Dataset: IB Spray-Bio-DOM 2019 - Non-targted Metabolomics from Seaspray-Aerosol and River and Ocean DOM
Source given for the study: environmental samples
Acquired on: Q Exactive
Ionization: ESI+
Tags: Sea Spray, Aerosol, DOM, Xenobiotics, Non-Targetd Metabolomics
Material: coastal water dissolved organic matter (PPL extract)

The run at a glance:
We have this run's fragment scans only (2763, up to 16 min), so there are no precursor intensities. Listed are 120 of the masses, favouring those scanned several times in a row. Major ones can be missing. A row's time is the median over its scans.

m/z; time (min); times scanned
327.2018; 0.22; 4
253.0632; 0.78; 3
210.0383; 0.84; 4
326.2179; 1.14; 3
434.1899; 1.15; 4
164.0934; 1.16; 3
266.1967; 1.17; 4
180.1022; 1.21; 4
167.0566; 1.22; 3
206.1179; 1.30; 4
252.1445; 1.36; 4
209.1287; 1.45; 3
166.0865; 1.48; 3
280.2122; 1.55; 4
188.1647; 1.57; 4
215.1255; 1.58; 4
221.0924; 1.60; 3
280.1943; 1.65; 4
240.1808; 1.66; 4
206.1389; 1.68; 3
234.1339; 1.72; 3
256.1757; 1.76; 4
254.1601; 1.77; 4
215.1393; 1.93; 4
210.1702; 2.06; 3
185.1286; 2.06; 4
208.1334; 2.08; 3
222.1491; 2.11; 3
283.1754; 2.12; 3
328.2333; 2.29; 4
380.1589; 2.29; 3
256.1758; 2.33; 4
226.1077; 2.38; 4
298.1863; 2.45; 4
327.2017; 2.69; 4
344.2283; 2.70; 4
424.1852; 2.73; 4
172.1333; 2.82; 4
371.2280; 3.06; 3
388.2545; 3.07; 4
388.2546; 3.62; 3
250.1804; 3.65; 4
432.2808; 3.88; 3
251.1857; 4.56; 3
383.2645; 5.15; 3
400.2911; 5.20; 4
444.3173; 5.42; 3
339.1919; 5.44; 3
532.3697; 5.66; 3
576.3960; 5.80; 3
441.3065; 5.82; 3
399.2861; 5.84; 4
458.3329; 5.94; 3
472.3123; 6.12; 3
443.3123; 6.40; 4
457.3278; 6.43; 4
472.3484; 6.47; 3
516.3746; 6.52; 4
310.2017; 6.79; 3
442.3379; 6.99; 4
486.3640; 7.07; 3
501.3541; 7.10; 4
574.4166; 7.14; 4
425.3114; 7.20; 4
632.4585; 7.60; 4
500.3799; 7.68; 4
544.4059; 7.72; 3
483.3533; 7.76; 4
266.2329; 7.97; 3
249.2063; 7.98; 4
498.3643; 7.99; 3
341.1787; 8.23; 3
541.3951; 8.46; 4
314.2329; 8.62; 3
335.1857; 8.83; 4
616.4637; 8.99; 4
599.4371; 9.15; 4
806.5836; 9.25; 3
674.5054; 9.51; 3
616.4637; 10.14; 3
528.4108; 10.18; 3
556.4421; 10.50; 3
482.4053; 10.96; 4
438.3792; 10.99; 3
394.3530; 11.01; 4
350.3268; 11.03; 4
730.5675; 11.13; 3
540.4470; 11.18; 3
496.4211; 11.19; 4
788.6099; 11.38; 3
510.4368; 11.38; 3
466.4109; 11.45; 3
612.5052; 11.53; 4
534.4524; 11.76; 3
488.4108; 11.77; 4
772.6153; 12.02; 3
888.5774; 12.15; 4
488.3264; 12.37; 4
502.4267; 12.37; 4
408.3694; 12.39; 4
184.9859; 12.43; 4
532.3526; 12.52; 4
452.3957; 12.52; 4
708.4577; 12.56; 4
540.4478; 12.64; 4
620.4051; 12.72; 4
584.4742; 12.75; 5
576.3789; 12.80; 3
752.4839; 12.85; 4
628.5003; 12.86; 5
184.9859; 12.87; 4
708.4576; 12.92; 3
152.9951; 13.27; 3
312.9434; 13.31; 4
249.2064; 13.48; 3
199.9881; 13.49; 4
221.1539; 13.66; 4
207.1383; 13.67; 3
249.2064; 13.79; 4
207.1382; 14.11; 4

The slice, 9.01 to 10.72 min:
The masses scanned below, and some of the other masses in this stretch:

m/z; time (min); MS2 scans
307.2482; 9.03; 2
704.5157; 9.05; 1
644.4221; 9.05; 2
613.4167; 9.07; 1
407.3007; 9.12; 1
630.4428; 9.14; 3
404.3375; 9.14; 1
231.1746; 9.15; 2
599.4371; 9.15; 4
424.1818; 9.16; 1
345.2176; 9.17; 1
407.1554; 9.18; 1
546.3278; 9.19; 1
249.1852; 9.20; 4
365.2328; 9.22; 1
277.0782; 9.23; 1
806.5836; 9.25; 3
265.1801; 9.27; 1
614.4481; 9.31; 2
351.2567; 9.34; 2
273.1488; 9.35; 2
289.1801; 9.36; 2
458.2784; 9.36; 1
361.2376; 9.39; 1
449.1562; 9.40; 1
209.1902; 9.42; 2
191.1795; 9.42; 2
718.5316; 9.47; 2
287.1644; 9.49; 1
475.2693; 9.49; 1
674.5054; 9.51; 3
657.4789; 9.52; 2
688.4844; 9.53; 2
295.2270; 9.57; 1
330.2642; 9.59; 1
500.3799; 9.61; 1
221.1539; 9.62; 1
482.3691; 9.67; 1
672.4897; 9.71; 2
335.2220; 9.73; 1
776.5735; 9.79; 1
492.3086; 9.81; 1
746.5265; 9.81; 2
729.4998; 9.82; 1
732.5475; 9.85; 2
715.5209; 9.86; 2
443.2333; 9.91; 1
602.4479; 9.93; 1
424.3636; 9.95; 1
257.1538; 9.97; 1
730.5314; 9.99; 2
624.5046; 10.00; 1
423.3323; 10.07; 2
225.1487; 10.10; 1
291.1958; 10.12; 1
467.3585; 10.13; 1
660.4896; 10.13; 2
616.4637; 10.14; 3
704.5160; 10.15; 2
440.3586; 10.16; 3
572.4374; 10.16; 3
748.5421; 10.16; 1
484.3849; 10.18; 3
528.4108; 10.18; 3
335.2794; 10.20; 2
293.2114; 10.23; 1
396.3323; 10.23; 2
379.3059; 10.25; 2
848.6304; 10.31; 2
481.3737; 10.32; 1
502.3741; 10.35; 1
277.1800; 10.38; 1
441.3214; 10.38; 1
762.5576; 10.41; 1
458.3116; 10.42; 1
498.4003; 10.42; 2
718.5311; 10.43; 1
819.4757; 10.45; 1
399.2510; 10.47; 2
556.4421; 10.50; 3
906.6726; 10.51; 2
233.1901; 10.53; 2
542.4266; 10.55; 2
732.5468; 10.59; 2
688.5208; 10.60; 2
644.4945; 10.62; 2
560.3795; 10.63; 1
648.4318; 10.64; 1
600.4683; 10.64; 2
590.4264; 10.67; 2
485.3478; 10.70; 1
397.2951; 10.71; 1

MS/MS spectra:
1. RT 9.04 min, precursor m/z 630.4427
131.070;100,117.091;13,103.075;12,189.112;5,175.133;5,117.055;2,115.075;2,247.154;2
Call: Likely formula C30H60O12 ([M+NH4]+, ion C30H64NO12+). (p = 0.96).
Peak formulas, by exact mass: m/z 103.075 C5H11O2+ | m/z 117.091 C6H13O2+ | m/z 131.070 C6H11O3+ | m/z 175.133 C9H19O3+ | m/z 189.112 C9H17O4+
Structure candidates for C30H60O12 [M+NH4]+, most likely first: CC(O)COC(C)COC(C)COC(C)COC(C)COC(C)COC(C)COC(C)COC(C)COC(C)C(=O)O (in silico), p=0.09 | CC(O)COC(C)COC(C)COC(C)COC(C)COC(C)COC(C)COC(C)COC(C)COCCC(=O)O, p=0.06 | none of these, p=0.85

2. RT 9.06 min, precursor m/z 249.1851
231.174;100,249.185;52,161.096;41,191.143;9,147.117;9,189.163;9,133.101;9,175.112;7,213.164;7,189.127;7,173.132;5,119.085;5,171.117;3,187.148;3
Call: Likely formula C16H24O2 ([M+H]+, ion C16H25O2+). (p = 0.97).
Peak formulas, by exact mass: m/z 119.085 C9H11+ | m/z 147.117 C11H15+ | m/z 161.096 C11H13O+ (loss of C5H12O) | m/z 173.132 C13H17+ (loss of C3H8O2) | m/z 175.112 C12H15O+ (loss of C4H10O) | m/z 189.127 C13H17O+ (loss of C3H8O) | m/z 189.163 C14H21+ (loss of C2H4O2) | m/z 191.143 C13H19O+ (loss of C3H6O) | m/z 213.164 C16H21+ (loss of 2 H2O) | m/z 231.174 C16H23O+ (loss of H2O) | m/z 249.185 C16H25O2+ (precursor)
Structure candidates for C16H24O2 [M+H]+, most likely first: CC1=C2CC3CC(CO)C(C)C2(CC1=O)C3(C)C, p=0.13 | CCCC1CCC2=C(CCC3(C)C2=CCC3O)O1, p=0.08 | CC1(C)CCCC2(C)C1=CC(=O)C1(C)OCCC21, p=0.04 | none of these, p=0.75

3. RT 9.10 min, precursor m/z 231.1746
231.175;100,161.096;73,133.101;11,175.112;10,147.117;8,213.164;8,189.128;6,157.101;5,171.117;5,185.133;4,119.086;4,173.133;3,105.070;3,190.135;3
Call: Composition C16H23O+; not identified further. (p = 0.99).
Peak formulas, by exact mass: m/z 105.070 C8H9+ | m/z 119.086 C9H11+ | m/z 147.117 C11H15+ (loss of C5H8O) | m/z 157.101 C12H13+ (loss of C4H10O) | m/z 161.096 C11H13O+ (loss of C5H10) | m/z 171.117 C13H15+ (loss of C3H8O) | m/z 173.133 C13H17+ (loss of C3H6O) | m/z 175.112 C12H15O+ (loss of C4H8) | m/z 185.133 C14H17+ (loss of C2H6O) | m/z 189.128 C13H17O+ (loss of C3H6) | m/z 213.164 C16H21+ (loss of H2O) | m/z 231.175 C16H23O+ (precursor)

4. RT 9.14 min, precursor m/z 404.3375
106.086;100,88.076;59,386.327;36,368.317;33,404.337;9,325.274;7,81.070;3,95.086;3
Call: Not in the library, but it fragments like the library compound (CC(CCC(=O)N(CCO)CCO)C1CCC2C3CCC4CC(O)CCC4(C)C3CC(O)C12C) offset by -76.0313 = -C6H4. So [M+H]+ of C22H45NO5. The formula is firmer than the structure.
Peak formulas, by exact mass: m/z 81.070 C6H9+ | m/z 88.076 C4H10NO+ | m/z 95.086 C7H11+ | m/z 106.086 C4H12NO2+ | m/z 368.317 C22H42NO3+ (loss of 2 H2O) | m/z 386.327 C22H44NO4+ (loss of H2O) | m/z 404.337 C22H46NO5+ (precursor)

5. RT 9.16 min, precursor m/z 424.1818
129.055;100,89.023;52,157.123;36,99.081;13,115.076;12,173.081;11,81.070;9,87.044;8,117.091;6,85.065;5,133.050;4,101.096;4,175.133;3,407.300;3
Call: Likely formula C17H26O11 ([M+NH4]+, ion C17H30NO11+). (p = 0.79). Class: Carboxylic acids and derivatives.
Peak formulas, by exact mass: m/z 81.070 C6H9+ | m/z 85.065 C5H9O+ | m/z 87.044 C4H7O2+ | m/z 89.023 C3H5O3+ | m/z 99.081 C6H11O+ | m/z 115.076 C6H11O2+ | m/z 117.091 C6H13O2+ | m/z 129.055 C6H9O3+ | m/z 133.050 C5H9O4+ | m/z 157.123 C9H17O2+ | m/z 173.081 C8H13O4+
Structure candidates for C17H26O11 [M+NH4]+, most likely first: C=CCOC(=O)OCCOCCOC(=O)OCCOCCOC(=O)OCC=C (in silico), p=0.14 | none of these, p=0.86

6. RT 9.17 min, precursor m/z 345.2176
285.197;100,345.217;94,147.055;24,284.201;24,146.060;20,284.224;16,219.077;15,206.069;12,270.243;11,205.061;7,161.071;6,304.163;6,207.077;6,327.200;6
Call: Likely formula C20H28N2O3 ([M+H]+, ion C20H29N2O3+). (p = 0.81).
Peak formulas, by exact mass: m/z 146.060 C9H8NO+ | m/z 147.055 C8H7N2O+ | m/z 161.071 C9H9N2O+ | m/z 205.061 C10H9N2O3+ | m/z 206.069 C10H10N2O3+• | m/z 207.077 C10H11N2O3+ | m/z 219.077 C11H11N2O3+ | m/z 284.201 C19H26NO+ (loss of CH3NO2) | m/z 285.197 C18H25N2O+ (loss of C2H4O2) | m/z 345.217 C20H29N2O3+ (precursor)

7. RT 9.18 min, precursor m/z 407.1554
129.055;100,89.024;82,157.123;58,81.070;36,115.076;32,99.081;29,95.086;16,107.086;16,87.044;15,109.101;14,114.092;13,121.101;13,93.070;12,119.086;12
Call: Elutes with scan 5, and together they fit one molecule, C17H26O11, as [M+NH4]+ there and [M+H]+ here. That would make the ion C17H27O11+.
Peak formulas, by exact mass: m/z 81.070 C6H9+ | m/z 87.044 C4H7O2+ | m/z 89.024 C3H5O3+ | m/z 93.070 C7H9+ | m/z 95.086 C7H11+ | m/z 99.081 C6H11O+ | m/z 107.086 C8H11+ | m/z 109.101 C8H13+ | m/z 115.076 C6H11O2+ | m/z 119.086 C9H11+ | m/z 121.101 C9H13+ | m/z 129.055 C6H9O3+ | m/z 157.123 C9H17O2+
Structure candidates for C17H26O11 [M+H]+, most likely first: C=CCOC(=O)OCCOCCOC(=O)OCCOCCOC(=O)OCC=C (in silico), p=0.12 | none of these, p=0.88

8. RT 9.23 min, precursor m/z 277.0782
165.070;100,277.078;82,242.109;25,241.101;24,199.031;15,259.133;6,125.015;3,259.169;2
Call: Tentatively (2-Chlorophenyl)diphenylmethanol, OC(c1ccccc1)(c1ccccc1)c1ccccc1Cl (C19H15ClO, [M+H-H2O]+). (p = 0.67). Class: Triphenyl compounds.
Peak formulas, by exact mass: m/z 165.070 C13H9+ | m/z 199.031 C13H8Cl+ (loss of C6H6) | m/z 241.101 C19H13+ (loss of HCl) | m/z 242.109 C19H14+• | m/z 277.078 C19H14Cl+ (precursor)
Structure candidates for C19H15ClO [M+H-H2O]+, most likely first: (2-Chlorophenyl)diphenylmethanol, OC(c1ccccc1)(c1ccccc1)c1ccccc1Cl, p=0.67 | (4-chlorophenyl)-diphenylmethanol, OC(c1ccccc1)(c1ccccc1)c1ccc(Cl)cc1, p=0.03 | none of these, p=0.30

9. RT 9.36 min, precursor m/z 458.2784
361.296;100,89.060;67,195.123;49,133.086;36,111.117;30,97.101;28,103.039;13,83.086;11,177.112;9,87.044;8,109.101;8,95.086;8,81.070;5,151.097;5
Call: Fragments with one fitting formula: 151.097 C6H15O4+, 111.117 C8H15+, 109.101 C8H13+, 103.039 C4H7O3+, 97.101 C7H13+, 95.086 C7H11+, 89.060 C4H9O2+, 87.044 C4H7O2+, 83.086 C6H11+, 81.070 C6H9+. Tentative formulas, best first: C20H44NO8S+, score 0.12. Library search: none.

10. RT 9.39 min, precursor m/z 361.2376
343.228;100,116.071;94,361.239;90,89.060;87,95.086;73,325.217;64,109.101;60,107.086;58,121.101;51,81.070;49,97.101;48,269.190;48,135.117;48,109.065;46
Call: Likely formula C22H32O4 ([M+H]+, ion C22H33O4+). (p = 0.82).
Peak formulas, by exact mass: m/z 81.070 C6H9+ | m/z 95.086 C7H11+ | m/z 97.101 C7H13+ | m/z 107.086 C8H11+ | m/z 109.065 C7H9O+ | m/z 109.101 C8H13+ | m/z 121.101 C9H13+ | m/z 135.117 C10H15+ | m/z 269.190 C19H25O+ (loss of C3H8O3) | m/z 325.217 C22H29O2+ (loss of 2 H2O) | m/z 343.228 C22H31O3+ (loss of H2O) | m/z 361.239 C22H33O4+ (precursor)

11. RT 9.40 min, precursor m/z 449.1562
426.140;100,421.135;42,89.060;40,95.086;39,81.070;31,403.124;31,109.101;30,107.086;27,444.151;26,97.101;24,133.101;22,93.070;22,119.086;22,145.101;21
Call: Fragments with one fitting formula: 145.101 C11H13+, 119.086 C9H11+, 109.101 C8H13+, 107.086 C8H11+, 97.101 C7H13+, 95.086 C7H11+, 93.070 C7H9+, 89.060 C4H9O2+, 81.070 C6H9+. Formula: undetermined. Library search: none.

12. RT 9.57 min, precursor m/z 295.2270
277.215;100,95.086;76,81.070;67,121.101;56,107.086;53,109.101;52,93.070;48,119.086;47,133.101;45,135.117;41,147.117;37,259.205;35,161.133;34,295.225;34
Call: Composition C18H31O3+; not identified further. (p = 1.00).
Peak formulas, by exact mass: m/z 81.070 C6H9+ | m/z 93.070 C7H9+ | m/z 95.086 C7H11+ | m/z 107.086 C8H11+ | m/z 109.101 C8H13+ | m/z 119.086 C9H11+ | m/z 121.101 C9H13+ | m/z 135.117 C10H15+ | m/z 147.117 C11H15+ | m/z 161.133 C12H17+ | m/z 295.225 C18H31O3+ (precursor)

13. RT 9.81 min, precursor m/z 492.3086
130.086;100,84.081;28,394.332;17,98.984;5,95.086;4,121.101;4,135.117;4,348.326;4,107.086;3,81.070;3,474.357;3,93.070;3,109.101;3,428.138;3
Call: Precursor loses H3PO4 to 394.332. Tentative formulas, best first: C24H47NO7P+, score 0.57. The first would be C24H46NO7P as [M+H]+. If C24H47NO7P+: peaks explained: 394.332 C24H44NO3+, 130.086 C6H12NO2+, 98.984 H4O4P+, 95.086 C7H11+, 84.081 C5H10N+. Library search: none.

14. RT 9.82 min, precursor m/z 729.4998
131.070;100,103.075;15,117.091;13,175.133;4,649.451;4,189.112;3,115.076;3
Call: Likely formula C36H72O14 ([M+H]+, ion C36H73O14+). (p = 0.84). Class: Organooxygen compounds.
Peak formulas, by exact mass: m/z 103.075 C5H11O2+ | m/z 117.091 C6H13O2+ | m/z 131.070 C6H11O3+ | m/z 175.133 C9H19O3+
Structure candidates for C36H72O14 [M+H]+, most likely first: CC(O)COC(C)COC(C)COC(C)COC(C)COC(C)COC(C)COC(C)COC(C)COC(C)COC(C)COCCC(=O)O, p=0.08 | CC(O)COC(C)COC(C)COC(C)COC(C)COC(C)COC(C)COC(C)COC(C)COC(C)COC(C)COC(C)C(=O)O (in silico), p=0.06 | none of these, p=0.86

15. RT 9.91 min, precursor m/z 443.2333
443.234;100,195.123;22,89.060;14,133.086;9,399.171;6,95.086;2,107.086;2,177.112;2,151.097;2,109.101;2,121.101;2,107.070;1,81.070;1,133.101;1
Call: Fragments with one fitting formula: 151.097 C6H15O4+, 121.101 C9H13+, 109.101 C8H13+, 107.086 C8H11+, 107.070 C4H11O3+, 95.086 C7H11+, 89.060 C4H9O2+, 81.070 C6H9+. Tentative formulas, best first: C20H35N4O5S+, score 0.11. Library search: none.

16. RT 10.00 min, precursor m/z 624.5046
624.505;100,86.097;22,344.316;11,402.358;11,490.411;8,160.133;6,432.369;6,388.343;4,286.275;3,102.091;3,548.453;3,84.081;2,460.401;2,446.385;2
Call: Fragments with one fitting formula: 160.133 C8H18NO2+, 102.091 C5H12NO+, 86.097 C5H12N+, 84.081 C5H10N+. Tentative formulas, best first: C33H70NO9+, score 0.50. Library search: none.

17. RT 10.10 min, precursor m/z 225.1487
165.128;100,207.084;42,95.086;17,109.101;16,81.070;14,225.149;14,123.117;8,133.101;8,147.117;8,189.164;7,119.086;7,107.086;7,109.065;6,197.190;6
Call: Likely formula C13H20O3 ([M+H]+, ion C13H21O3+). (p = 0.74).
Peak formulas, by exact mass: m/z 81.070 C6H9+ | m/z 95.086 C7H11+ | m/z 107.086 C8H11+ | m/z 109.065 C7H9O+ | m/z 109.101 C8H13+ | m/z 119.086 C9H11+ | m/z 123.117 C9H15+ | m/z 147.117 C11H15+ (loss of C2H6O3) | m/z 165.128 C11H17O+ (loss of C2H4O2) | m/z 225.149 C13H21O3+ (precursor)

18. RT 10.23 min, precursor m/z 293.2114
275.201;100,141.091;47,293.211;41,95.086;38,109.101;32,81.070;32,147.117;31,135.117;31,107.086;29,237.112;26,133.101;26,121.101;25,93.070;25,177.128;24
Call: Composition C18H29O3+; not identified further. (p = 1.00).
Peak formulas, by exact mass: m/z 81.070 C6H9+ | m/z 93.070 C7H9+ | m/z 95.086 C7H11+ | m/z 107.086 C8H11+ | m/z 109.101 C8H13+ | m/z 121.101 C9H13+ | m/z 135.117 C10H15+ | m/z 141.091 C8H13O2+ | m/z 147.117 C11H15+ | m/z 177.128 C12H17O+ | m/z 275.201 C18H27O2+ (loss of H2O) | m/z 293.211 C18H29O3+ (precursor)

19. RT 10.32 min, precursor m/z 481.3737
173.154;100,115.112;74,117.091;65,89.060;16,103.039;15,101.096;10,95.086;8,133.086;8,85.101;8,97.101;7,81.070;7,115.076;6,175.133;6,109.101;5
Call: Likely formula C25H52O8 ([M+H]+, ion C25H53O8+). (p = 0.94). Class: Organooxygen compounds.
Peak formulas, by exact mass: m/z 81.070 C6H9+ | m/z 85.101 C6H13+ | m/z 89.060 C4H9O2+ | m/z 95.086 C7H11+ | m/z 97.101 C7H13+ | m/z 101.096 C6H13O+ | m/z 103.039 C4H7O3+ | m/z 109.101 C8H13+ | m/z 115.076 C6H11O2+ | m/z 115.112 C7H15O+ | m/z 117.091 C6H13O2+ | m/z 173.154 C10H21O2+ | m/z 175.133 C9H19O3+
Structure candidates for C25H52O8 [M+H]+, most likely first: CCCCOCC(C)OCC(C)OCC(C)OCC(C)OCC(C)OCC(C)OCC(C)O, p=0.14 | none of these, p=0.86

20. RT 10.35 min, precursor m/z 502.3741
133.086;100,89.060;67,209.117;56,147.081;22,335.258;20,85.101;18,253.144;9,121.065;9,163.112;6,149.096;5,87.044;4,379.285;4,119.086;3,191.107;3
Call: Likely formula C27H48O7 ([M+NH4]+, ion C27H52NO7+). (p = 0.98). Class: Benzene and substituted derivatives.
Peak formulas, by exact mass: m/z 85.101 C6H13+ | m/z 87.044 C4H7O2+ | m/z 121.065 C8H9O+ | m/z 147.081 C10H11O+ | m/z 149.096 C10H13O+ | m/z 163.112 C11H15O+ | m/z 209.117 C12H17O3+ | m/z 253.144 C14H21O4+
Structure candidates for C27H48O7 [M+NH4]+, most likely first: CCCCCCC(C)(C)c1ccc(OCCOCCOCCOCCOCCOCCO)cc1, p=0.18 | CCCCCCCCCc1ccc(OCCOCCOCCOCCOCCOCCO)cc1, p=0.11 | none of these, p=0.71

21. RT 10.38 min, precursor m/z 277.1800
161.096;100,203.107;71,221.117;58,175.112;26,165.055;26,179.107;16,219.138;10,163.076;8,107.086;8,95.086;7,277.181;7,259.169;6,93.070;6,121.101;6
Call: Composition C17H25O3+; not identified further. (p = 1.00).
Peak formulas, by exact mass: m/z 93.070 C7H9+ | m/z 95.086 C7H11+ | m/z 107.086 C8H11+ | m/z 121.101 C9H13+ | m/z 161.096 C11H13O+ | m/z 163.076 C10H11O2+ | m/z 165.055 C9H9O3+ | m/z 175.112 C12H15O+ | m/z 179.107 C11H15O2+ (loss of C6H10O) | m/z 203.107 C13H15O2+ (loss of C4H10O) | m/z 219.138 C14H19O2+ (loss of C3H6O) | m/z 221.117 C13H17O3+ (loss of C4H8) | m/z 259.169 C17H23O2+ (loss of H2O) | m/z 277.181 C17H25O3+ (precursor)

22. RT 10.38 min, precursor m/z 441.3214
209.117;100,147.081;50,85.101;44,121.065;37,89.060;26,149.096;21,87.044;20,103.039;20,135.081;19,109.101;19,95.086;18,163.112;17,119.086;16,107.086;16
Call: Tentative composition C25H45O6+. (p = 0.62).
Peak formulas, by exact mass: m/z 85.101 C6H13+ | m/z 87.044 C4H7O2+ | m/z 95.086 C7H11+ | m/z 103.039 C4H7O3+ | m/z 107.086 C8H11+ | m/z 109.101 C8H13+ | m/z 119.086 C9H11+ | m/z 121.065 C8H9O+ | m/z 135.081 C9H11O+ | m/z 147.081 C10H11O+ | m/z 149.096 C10H13O+ | m/z 163.112 C11H15O+ | m/z 209.117 C12H17O3+

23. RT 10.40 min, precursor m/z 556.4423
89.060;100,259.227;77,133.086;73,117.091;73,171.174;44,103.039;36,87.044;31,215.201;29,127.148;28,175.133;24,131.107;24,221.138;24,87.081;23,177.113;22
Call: Likely formula C28H58O9 ([M+NH4]+, ion C28H62NO9+). (p = 0.98). Class: Organooxygen compounds.
Peak formulas, by exact mass: m/z 87.044 C4H7O2+ | m/z 87.081 C5H11O+ | m/z 89.060 C4H9O2+ | m/z 103.039 C4H7O3+ | m/z 117.091 C6H13O2+ | m/z 127.148 C9H19+ | m/z 131.107 C7H15O2+ | m/z 171.174 C11H23O+ | m/z 175.133 C9H19O3+ | m/z 177.113 C8H17O4+ | m/z 215.201 C13H27O2+ | m/z 221.138 C10H21O5+ | m/z 259.227 C15H31O3+

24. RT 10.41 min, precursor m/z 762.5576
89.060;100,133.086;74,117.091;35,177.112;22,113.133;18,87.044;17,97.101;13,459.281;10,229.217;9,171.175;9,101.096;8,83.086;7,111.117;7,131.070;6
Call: Likely formula C37H76O14 ([M+NH4]+, ion C37H80NO14+). (p = 0.93). Class: Organooxygen compounds.
Peak formulas, by exact mass: m/z 83.086 C6H11+ | m/z 87.044 C4H7O2+ | m/z 89.060 C4H9O2+ | m/z 97.101 C7H13+ | m/z 101.096 C6H13O+ | m/z 111.117 C8H15+ | m/z 113.133 C8H17+ | m/z 117.091 C6H13O2+ | m/z 131.070 C6H11O3+ | m/z 171.175 C11H23O+ | m/z 177.112 C8H17O4+ | m/z 229.217 C14H29O2+ | m/z 459.281 C20H43O11+
Structure candidates for C37H76O14 [M+NH4]+, most likely first: CCCCCCCCOCC(C)OCC(C)OCC(C)OCCOCCOCCOCCOCCOCCOCCOCCOCCOCCO (in silico), p=0.17 | CCCCCCCCCCCOCCOCCOCCOCCOCCOCCOCCOCCOCCOCCOCCOCCOCCO, p=0.04 | none of these, p=0.79

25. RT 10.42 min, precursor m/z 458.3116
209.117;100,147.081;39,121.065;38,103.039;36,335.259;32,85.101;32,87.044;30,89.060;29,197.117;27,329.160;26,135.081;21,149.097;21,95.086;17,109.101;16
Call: Likely formula C24H40O7 ([M+NH4]+, ion C24H44NO7+). (p = 0.71).
Peak formulas, by exact mass: m/z 85.101 C6H13+ | m/z 87.044 C4H7O2+ | m/z 95.086 C7H11+ | m/z 103.039 C4H7O3+ | m/z 109.101 C8H13+ | m/z 121.065 C8H9O+ | m/z 135.081 C9H11O+ | m/z 147.081 C10H11O+ | m/z 149.097 C10H13O+ | m/z 197.117 C11H17O3+ | m/z 209.117 C12H17O3+ | m/z 329.160 C16H25O7+ | m/z 335.259 C21H35O3+

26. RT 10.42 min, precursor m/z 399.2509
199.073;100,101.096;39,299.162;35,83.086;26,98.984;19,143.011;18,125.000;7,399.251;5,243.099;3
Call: Level 2: Tri(butoxyethyl)phosphate | C18H39O7P | [M+H]+ | CCCCOCCOP(=O)(OCCOCCCC)OCCOCCCC. Class: Organic phosphoric acids and derivatives.
Peak formulas, by exact mass: m/z 83.086 C6H11+ | m/z 98.984 H4O4P+ | m/z 101.096 C6H13O+ (*CCOCCCC) | m/z 125.000 C2H6O4P+ | m/z 143.011 C2H8O5P+ | m/z 199.073 C6H16O5P+ | m/z 243.099 C8H20O6P+ | m/z 299.162 C12H28O6P+ (*OP(=O)(OCCOCCCC)OCCOCCCC) | m/z 399.251 C18H40O7P+ (precursor)

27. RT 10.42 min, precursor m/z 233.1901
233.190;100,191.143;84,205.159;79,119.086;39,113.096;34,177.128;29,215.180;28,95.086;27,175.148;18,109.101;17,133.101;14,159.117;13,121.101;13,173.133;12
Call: Composition C16H25O+; not identified further. (p = 1.00).
Peak formulas, by exact mass: m/z 95.086 C7H11+ | m/z 109.101 C8H13+ | m/z 113.096 C7H13O+ | m/z 119.086 C9H11+ | m/z 121.101 C9H13+ | m/z 159.117 C12H15+ (loss of C4H10O) | m/z 173.133 C13H17+ (loss of C3H8O) | m/z 175.148 C13H19+ (loss of C3H6O) | m/z 177.128 C12H17O+ (loss of C4H8) | m/z 191.143 C13H19O+ (loss of C3H6) | m/z 205.159 C14H21O+ (loss of C2H4) | m/z 215.180 C16H23+ (loss of H2O) | m/z 233.190 C16H25O+ (precursor)

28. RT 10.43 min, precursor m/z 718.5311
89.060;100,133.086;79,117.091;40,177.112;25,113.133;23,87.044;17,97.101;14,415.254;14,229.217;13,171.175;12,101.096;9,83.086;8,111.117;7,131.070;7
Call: Likely formula C35H72O13 ([M+NH4]+, ion C35H76NO13+). (p = 0.96). Class: Organooxygen compounds.
Peak formulas, by exact mass: m/z 83.086 C6H11+ | m/z 87.044 C4H7O2+ | m/z 89.060 C4H9O2+ | m/z 97.101 C7H13+ | m/z 101.096 C6H13O+ | m/z 111.117 C8H15+ | m/z 113.133 C8H17+ | m/z 117.091 C6H13O2+ | m/z 131.070 C6H11O3+ | m/z 171.175 C11H23O+ | m/z 177.112 C8H17O4+ | m/z 229.217 C14H29O2+ | m/z 415.254 C18H39O10+
Structure candidates for C35H72O13 [M+NH4]+, most likely first: CCCCCCCCOCC(C)OCC(C)OCC(C)OCCOCCOCCOCCOCCOCCOCCOCCOCCO (in silico), p=0.20 | CCCCCCCCCCCOCCOCCOCCOCCOCCOCCOCCOCCOCCOCCOCCOCCO, p=0.03 | none of these, p=0.77

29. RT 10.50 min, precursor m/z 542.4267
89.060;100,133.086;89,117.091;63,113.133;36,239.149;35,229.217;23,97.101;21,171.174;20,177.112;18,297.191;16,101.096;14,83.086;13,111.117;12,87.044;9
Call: Likely formula C27H56O9 ([M+NH4]+, ion C27H60NO9+). (p = 0.99). Class: Organooxygen compounds.
Peak formulas, by exact mass: m/z 83.086 C6H11+ | m/z 87.044 C4H7O2+ | m/z 89.060 C4H9O2+ | m/z 97.101 C7H13+ | m/z 101.096 C6H13O+ | m/z 111.117 C8H15+ | m/z 113.133 C8H17+ | m/z 117.091 C6H13O2+ | m/z 171.174 C11H23O+ | m/z 177.112 C8H17O4+ | m/z 229.217 C14H29O2+ | m/z 239.149 C10H23O6+ | m/z 297.191 C13H29O7+
Structure candidates for C27H56O9 [M+NH4]+, most likely first: CCCCCCCCOCC(C)OCC(C)OCC(C)OCCOCCOCCOCCOCCO (in silico), p=0.14 | none of these, p=0.86

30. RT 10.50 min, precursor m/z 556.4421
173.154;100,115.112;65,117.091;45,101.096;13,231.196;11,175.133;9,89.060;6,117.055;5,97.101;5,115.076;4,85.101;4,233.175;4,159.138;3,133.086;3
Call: Likely formula C28H58O9 ([M+NH4]+, ion C28H62NO9+). (p = 0.98). Class: Organooxygen compounds.
Peak formulas, by exact mass: m/z 89.060 C4H9O2+ | m/z 97.101 C7H13+ | m/z 101.096 C6H13O+ | m/z 115.076 C6H11O2+ | m/z 115.112 C7H15O+ | m/z 117.055 C5H9O3+ | m/z 117.091 C6H13O2+ | m/z 173.154 C10H21O2+ | m/z 175.133 C9H19O3+ | m/z 231.196 C13H27O3+
Structure candidates for C28H58O9 [M+NH4]+, most likely first: CCCCOCC(C)OCC(C)OCC(C)OCC(C)OCC(C)OCC(C)OCC(C)OCC(C)O, p=0.26 | CCCCOC(C)COC(C)COC(C)COC(C)COC(C)COC(C)COC(C)COC(C)CO, p=0.06 | none of these, p=0.68

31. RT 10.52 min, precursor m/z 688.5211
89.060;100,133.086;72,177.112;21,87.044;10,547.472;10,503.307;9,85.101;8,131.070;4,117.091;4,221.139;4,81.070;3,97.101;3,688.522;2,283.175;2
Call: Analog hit: Polidocanol | CCCCCCCCCCCCOCCOCCOCCOCCOCCOCCOCCOCCOCCO | [M+NH4]+ | delta +88.0524 | +C4H8O2. So [M+NH4]+ of C34H70O12. The scaffold is a hypothesis.
Peak formulas, by exact mass: m/z 85.101 C6H13+ | m/z 87.044 C4H7O2+ | m/z 89.060 C4H9O2+ | m/z 97.101 C7H13+ | m/z 117.091 C6H13O2+ | m/z 131.070 C6H11O3+ | m/z 177.112 C8H17O4+ | m/z 221.139 C10H21O5+ | m/z 283.175 C12H27O7+ | m/z 503.307 C22H47O12+ | m/z 688.522 C34H74NO12+ (precursor)

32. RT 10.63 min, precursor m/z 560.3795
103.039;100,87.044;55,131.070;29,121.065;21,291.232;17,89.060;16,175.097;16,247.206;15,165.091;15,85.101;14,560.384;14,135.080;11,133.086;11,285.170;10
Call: Composition C29H54NO9+; not identified further. (p = 0.99).
Peak formulas, by exact mass: m/z 85.101 C6H13+ | m/z 87.044 C4H7O2+ | m/z 89.060 C4H9O2+ | m/z 103.039 C4H7O3+ | m/z 121.065 C8H9O+ | m/z 131.070 C6H11O3+ | m/z 135.080 C9H11O+ | m/z 165.091 C10H13O2+ | m/z 175.097 C8H15O4+ | m/z 247.206 C17H27O+ | m/z 285.170 C15H25O5+ | m/z 291.232 C19H31O2+ | m/z 560.384 C29H54NO9+ (precursor)

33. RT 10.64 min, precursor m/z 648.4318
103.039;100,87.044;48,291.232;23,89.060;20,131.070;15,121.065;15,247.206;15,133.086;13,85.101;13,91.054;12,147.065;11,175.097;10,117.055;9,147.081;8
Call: Level 3: related to the [M+NH4]+ ion of Nonoxynol-9, CCCCCCCCCc1ccc(OCCOCCOCCOCCOCCOCCOCCOCCOCCO)cc1, with +O -H2 (+13.9793 Da). Formula C33H58O11, [M+NH4]+. Treat the relationship as a lead only.
Peak formulas, by exact mass: m/z 85.101 C6H13+ | m/z 87.044 C4H7O2+ | m/z 89.060 C4H9O2+ | m/z 91.054 C7H7+ | m/z 103.039 C4H7O3+ | m/z 121.065 C8H9O+ | m/z 131.070 C6H11O3+ | m/z 147.065 C6H11O4+ | m/z 147.081 C10H11O+ | m/z 175.097 C8H15O4+ | m/z 247.206 C17H27O+ | m/z 291.232 C19H31O2+

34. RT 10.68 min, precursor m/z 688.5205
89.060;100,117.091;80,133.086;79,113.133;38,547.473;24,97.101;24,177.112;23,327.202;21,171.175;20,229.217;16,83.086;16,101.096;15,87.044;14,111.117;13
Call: Likely formula C34H70O12 ([M+NH4]+, ion C34H74NO12+). (p = 0.96). Class: Organooxygen compounds.
Peak formulas, by exact mass: m/z 83.086 C6H11+ | m/z 87.044 C4H7O2+ | m/z 89.060 C4H9O2+ | m/z 97.101 C7H13+ | m/z 101.096 C6H13O+ | m/z 111.117 C8H15+ | m/z 113.133 C8H17+ | m/z 117.091 C6H13O2+ | m/z 171.175 C11H23O+ | m/z 177.112 C8H17O4+ | m/z 229.217 C14H29O2+ | m/z 327.202 C14H31O8+
Structure candidates for C34H70O12 [M+NH4]+, most likely first: CCCCCCCCOCC(C)OCC(C)OCC(C)OCC(C)OCCOCCOCCOCCOCCOCCOCCO (in silico), p=0.17 | none of these, p=0.83

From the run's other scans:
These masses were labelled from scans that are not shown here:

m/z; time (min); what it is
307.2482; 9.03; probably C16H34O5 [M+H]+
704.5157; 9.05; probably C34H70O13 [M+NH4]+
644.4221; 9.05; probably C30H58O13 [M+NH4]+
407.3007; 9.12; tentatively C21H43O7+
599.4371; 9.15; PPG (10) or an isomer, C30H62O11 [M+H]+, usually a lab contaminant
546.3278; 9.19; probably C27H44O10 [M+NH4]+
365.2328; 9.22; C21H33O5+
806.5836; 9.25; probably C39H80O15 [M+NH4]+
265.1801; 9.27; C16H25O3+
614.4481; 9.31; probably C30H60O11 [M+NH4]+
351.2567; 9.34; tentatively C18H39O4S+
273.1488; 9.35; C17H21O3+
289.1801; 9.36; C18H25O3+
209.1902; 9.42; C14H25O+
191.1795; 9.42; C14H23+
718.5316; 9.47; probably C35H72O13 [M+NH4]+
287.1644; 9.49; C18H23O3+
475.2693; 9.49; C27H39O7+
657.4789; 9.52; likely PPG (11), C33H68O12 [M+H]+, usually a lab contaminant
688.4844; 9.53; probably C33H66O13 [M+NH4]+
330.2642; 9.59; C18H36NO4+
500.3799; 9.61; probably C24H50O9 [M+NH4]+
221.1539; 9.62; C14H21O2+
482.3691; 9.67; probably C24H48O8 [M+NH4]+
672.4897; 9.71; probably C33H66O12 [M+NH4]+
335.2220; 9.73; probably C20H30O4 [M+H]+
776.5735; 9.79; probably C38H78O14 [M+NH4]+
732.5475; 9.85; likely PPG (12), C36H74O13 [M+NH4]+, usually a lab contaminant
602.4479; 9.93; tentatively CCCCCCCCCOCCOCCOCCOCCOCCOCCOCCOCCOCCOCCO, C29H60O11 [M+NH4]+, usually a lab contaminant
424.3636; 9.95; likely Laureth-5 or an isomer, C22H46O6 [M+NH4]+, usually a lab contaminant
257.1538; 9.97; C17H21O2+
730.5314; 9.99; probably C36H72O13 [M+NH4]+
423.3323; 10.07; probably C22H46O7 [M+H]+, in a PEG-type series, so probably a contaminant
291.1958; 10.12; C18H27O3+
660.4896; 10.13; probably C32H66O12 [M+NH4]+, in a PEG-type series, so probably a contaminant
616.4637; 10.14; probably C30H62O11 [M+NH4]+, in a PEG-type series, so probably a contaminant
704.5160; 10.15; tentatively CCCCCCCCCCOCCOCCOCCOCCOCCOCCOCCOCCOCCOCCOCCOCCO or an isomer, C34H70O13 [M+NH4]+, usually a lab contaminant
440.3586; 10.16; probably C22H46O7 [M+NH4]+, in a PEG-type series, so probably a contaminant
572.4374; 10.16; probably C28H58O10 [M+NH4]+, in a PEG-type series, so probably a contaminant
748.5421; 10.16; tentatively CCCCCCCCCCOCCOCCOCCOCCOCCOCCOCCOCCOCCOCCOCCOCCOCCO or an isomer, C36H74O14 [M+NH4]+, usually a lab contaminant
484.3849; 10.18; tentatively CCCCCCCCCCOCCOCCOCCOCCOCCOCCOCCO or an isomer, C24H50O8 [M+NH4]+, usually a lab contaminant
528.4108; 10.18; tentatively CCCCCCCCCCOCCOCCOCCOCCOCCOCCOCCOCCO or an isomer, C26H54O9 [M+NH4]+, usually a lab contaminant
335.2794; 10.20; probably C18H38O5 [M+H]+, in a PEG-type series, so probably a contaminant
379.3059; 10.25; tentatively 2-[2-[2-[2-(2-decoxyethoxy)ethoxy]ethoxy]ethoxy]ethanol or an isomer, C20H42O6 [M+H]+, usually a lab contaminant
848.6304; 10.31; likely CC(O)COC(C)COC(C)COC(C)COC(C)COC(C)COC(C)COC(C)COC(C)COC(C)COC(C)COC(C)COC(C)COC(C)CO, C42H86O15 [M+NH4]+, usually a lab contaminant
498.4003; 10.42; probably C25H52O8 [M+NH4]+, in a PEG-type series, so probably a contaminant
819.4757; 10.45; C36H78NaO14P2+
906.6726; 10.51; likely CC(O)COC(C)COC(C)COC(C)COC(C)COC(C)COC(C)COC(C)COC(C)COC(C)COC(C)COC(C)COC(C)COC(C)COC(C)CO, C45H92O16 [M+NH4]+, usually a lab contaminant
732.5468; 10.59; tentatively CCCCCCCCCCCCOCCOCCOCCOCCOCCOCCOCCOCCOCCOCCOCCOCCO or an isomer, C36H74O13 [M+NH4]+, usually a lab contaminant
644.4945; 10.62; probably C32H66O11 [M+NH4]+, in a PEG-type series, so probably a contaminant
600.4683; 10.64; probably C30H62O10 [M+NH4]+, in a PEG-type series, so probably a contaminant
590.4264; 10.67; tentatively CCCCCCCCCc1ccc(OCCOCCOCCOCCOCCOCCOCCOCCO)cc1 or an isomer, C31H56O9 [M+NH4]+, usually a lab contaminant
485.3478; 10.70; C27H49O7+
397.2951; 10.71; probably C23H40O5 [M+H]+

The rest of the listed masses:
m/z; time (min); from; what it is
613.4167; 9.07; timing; probably [M+H]+ of the molecule that gives 630.4428 (C30H60O12)
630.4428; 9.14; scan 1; probably C30H60O12 [M+NH4]+
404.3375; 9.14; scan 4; probably C22H45NO5 [M+H]+
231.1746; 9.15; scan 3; C16H23O+
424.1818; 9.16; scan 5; probably C17H26O11 [M+NH4]+
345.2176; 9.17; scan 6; probably C20H28N2O3 [M+H]+
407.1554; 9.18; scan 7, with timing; probably [M+H]+ of the molecule that gives 424.1818 (C17H26O11)
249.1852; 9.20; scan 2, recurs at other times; probably C16H24O2 [M+H]+ (perhaps background, or a peak's tail)
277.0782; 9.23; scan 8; tentatively (2-Chlorophenyl)diphenylmethanol, C19H15ClO [M+H-H2O]+
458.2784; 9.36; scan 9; unassigned
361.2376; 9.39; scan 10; probably C22H32O4 [M+H]+
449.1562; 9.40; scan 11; unassigned
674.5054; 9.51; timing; probably [M+NH4]+ of the molecule that gives 657.4789 (likely PPG (11)), usually a lab contaminant
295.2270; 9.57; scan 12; C18H31O3+
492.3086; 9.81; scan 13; unassigned
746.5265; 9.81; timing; probably [M+NH4]+ of the molecule that gives 729.4998 (C36H72O14)
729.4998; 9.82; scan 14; probably C36H72O14 [M+H]+
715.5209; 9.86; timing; probably [M+H]+ of the molecule that gives 732.5475 (likely PPG (12)), usually a lab contaminant
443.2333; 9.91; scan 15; unassigned
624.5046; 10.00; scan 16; unassigned
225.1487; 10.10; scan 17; probably C13H20O3 [M+H]+
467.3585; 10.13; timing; probably [M+H]+ of the molecule that gives 484.3849 (tentatively CCCCCCCCCCOCCOCCOCCOCCOCCOCCOCCO or an isomer), usually a lab contaminant
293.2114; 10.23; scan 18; C18H29O3+
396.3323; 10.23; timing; probably [M+NH4]+ of the molecule that gives 379.3059 (C20H42O6), usually a lab contaminant
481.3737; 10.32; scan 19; probably C25H52O8 [M+H]+
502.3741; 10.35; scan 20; probably C27H48O7 [M+NH4]+, in a PEG-type series, so probably a contaminant
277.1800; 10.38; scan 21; C17H25O3+
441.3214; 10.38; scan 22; tentatively C25H45O6+
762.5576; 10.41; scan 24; probably C37H76O14 [M+NH4]+, in a PEG-type series, so probably a contaminant
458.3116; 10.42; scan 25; probably C24H40O7 [M+NH4]+
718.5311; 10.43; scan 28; probably C35H72O13 [M+NH4]+, in a PEG-type series, so probably a contaminant
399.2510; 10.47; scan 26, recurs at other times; putatively Tri(butoxyethyl)phosphate, C18H39O7P [M+H]+, usually a lab contaminant (perhaps background, or a peak's tail)
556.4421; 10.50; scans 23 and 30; probably C28H58O9 [M+NH4]+, in a PEG-type series, so probably a contaminant
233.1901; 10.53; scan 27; C16H25O+
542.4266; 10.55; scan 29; probably C27H56O9 [M+NH4]+, in a PEG-type series, so probably a contaminant
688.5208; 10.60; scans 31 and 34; probably C34H70O12 [M+NH4]+, in a PEG-type series, so probably a contaminant
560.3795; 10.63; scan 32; C29H54NO9+, in a PEG-type series, so probably a contaminant
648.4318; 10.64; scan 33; probably C33H58O11 [M+NH4]+, in a PEG-type series, so probably a contaminant

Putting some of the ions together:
- At 9.14 min, 2 masses probably come from one molecule, C30H60O12: 630.4428 [M+NH4]+ and 613.4167 [M+H]+.
- At 9.16 min, 2 masses probably come from one molecule, C17H26O11: 424.1818 [M+NH4]+ and 407.1554 [M+H]+.
- At 9.52 min, 2 masses probably come from one molecule, likely PPG (11) (C33H68O12), usually a lab contaminant: 657.4789 [M+H]+ and 674.5054 [M+NH4]+.
- At 9.82 min, 2 masses probably come from one molecule, C36H72O14: 729.4998 [M+H]+ and 746.5265 [M+NH4]+.
- At 9.85 min, 2 masses probably come from one molecule, likely PPG (12) (C36H74O13), usually a lab contaminant: 732.5475 [M+NH4]+ and 715.5209 [M+H]+.
- At 10.18 min, 2 masses probably come from one molecule, tentatively CCCCCCCCCCOCCOCCOCCOCCOCCOCCOCCO or an isomer (C24H50O8), usually a lab contaminant: 484.3849 [M+NH4]+ and 467.3585 [M+H]+.
- At 10.25 min, 2 masses probably come from one molecule, tentatively 2-[2-[2-[2-(2-decoxyethoxy)ethoxy]ethoxy]ethoxy]ethanol or an isomer (C20H42O6), usually a lab contaminant: 379.3059 [M+H]+ and 396.3323 [M+NH4]+.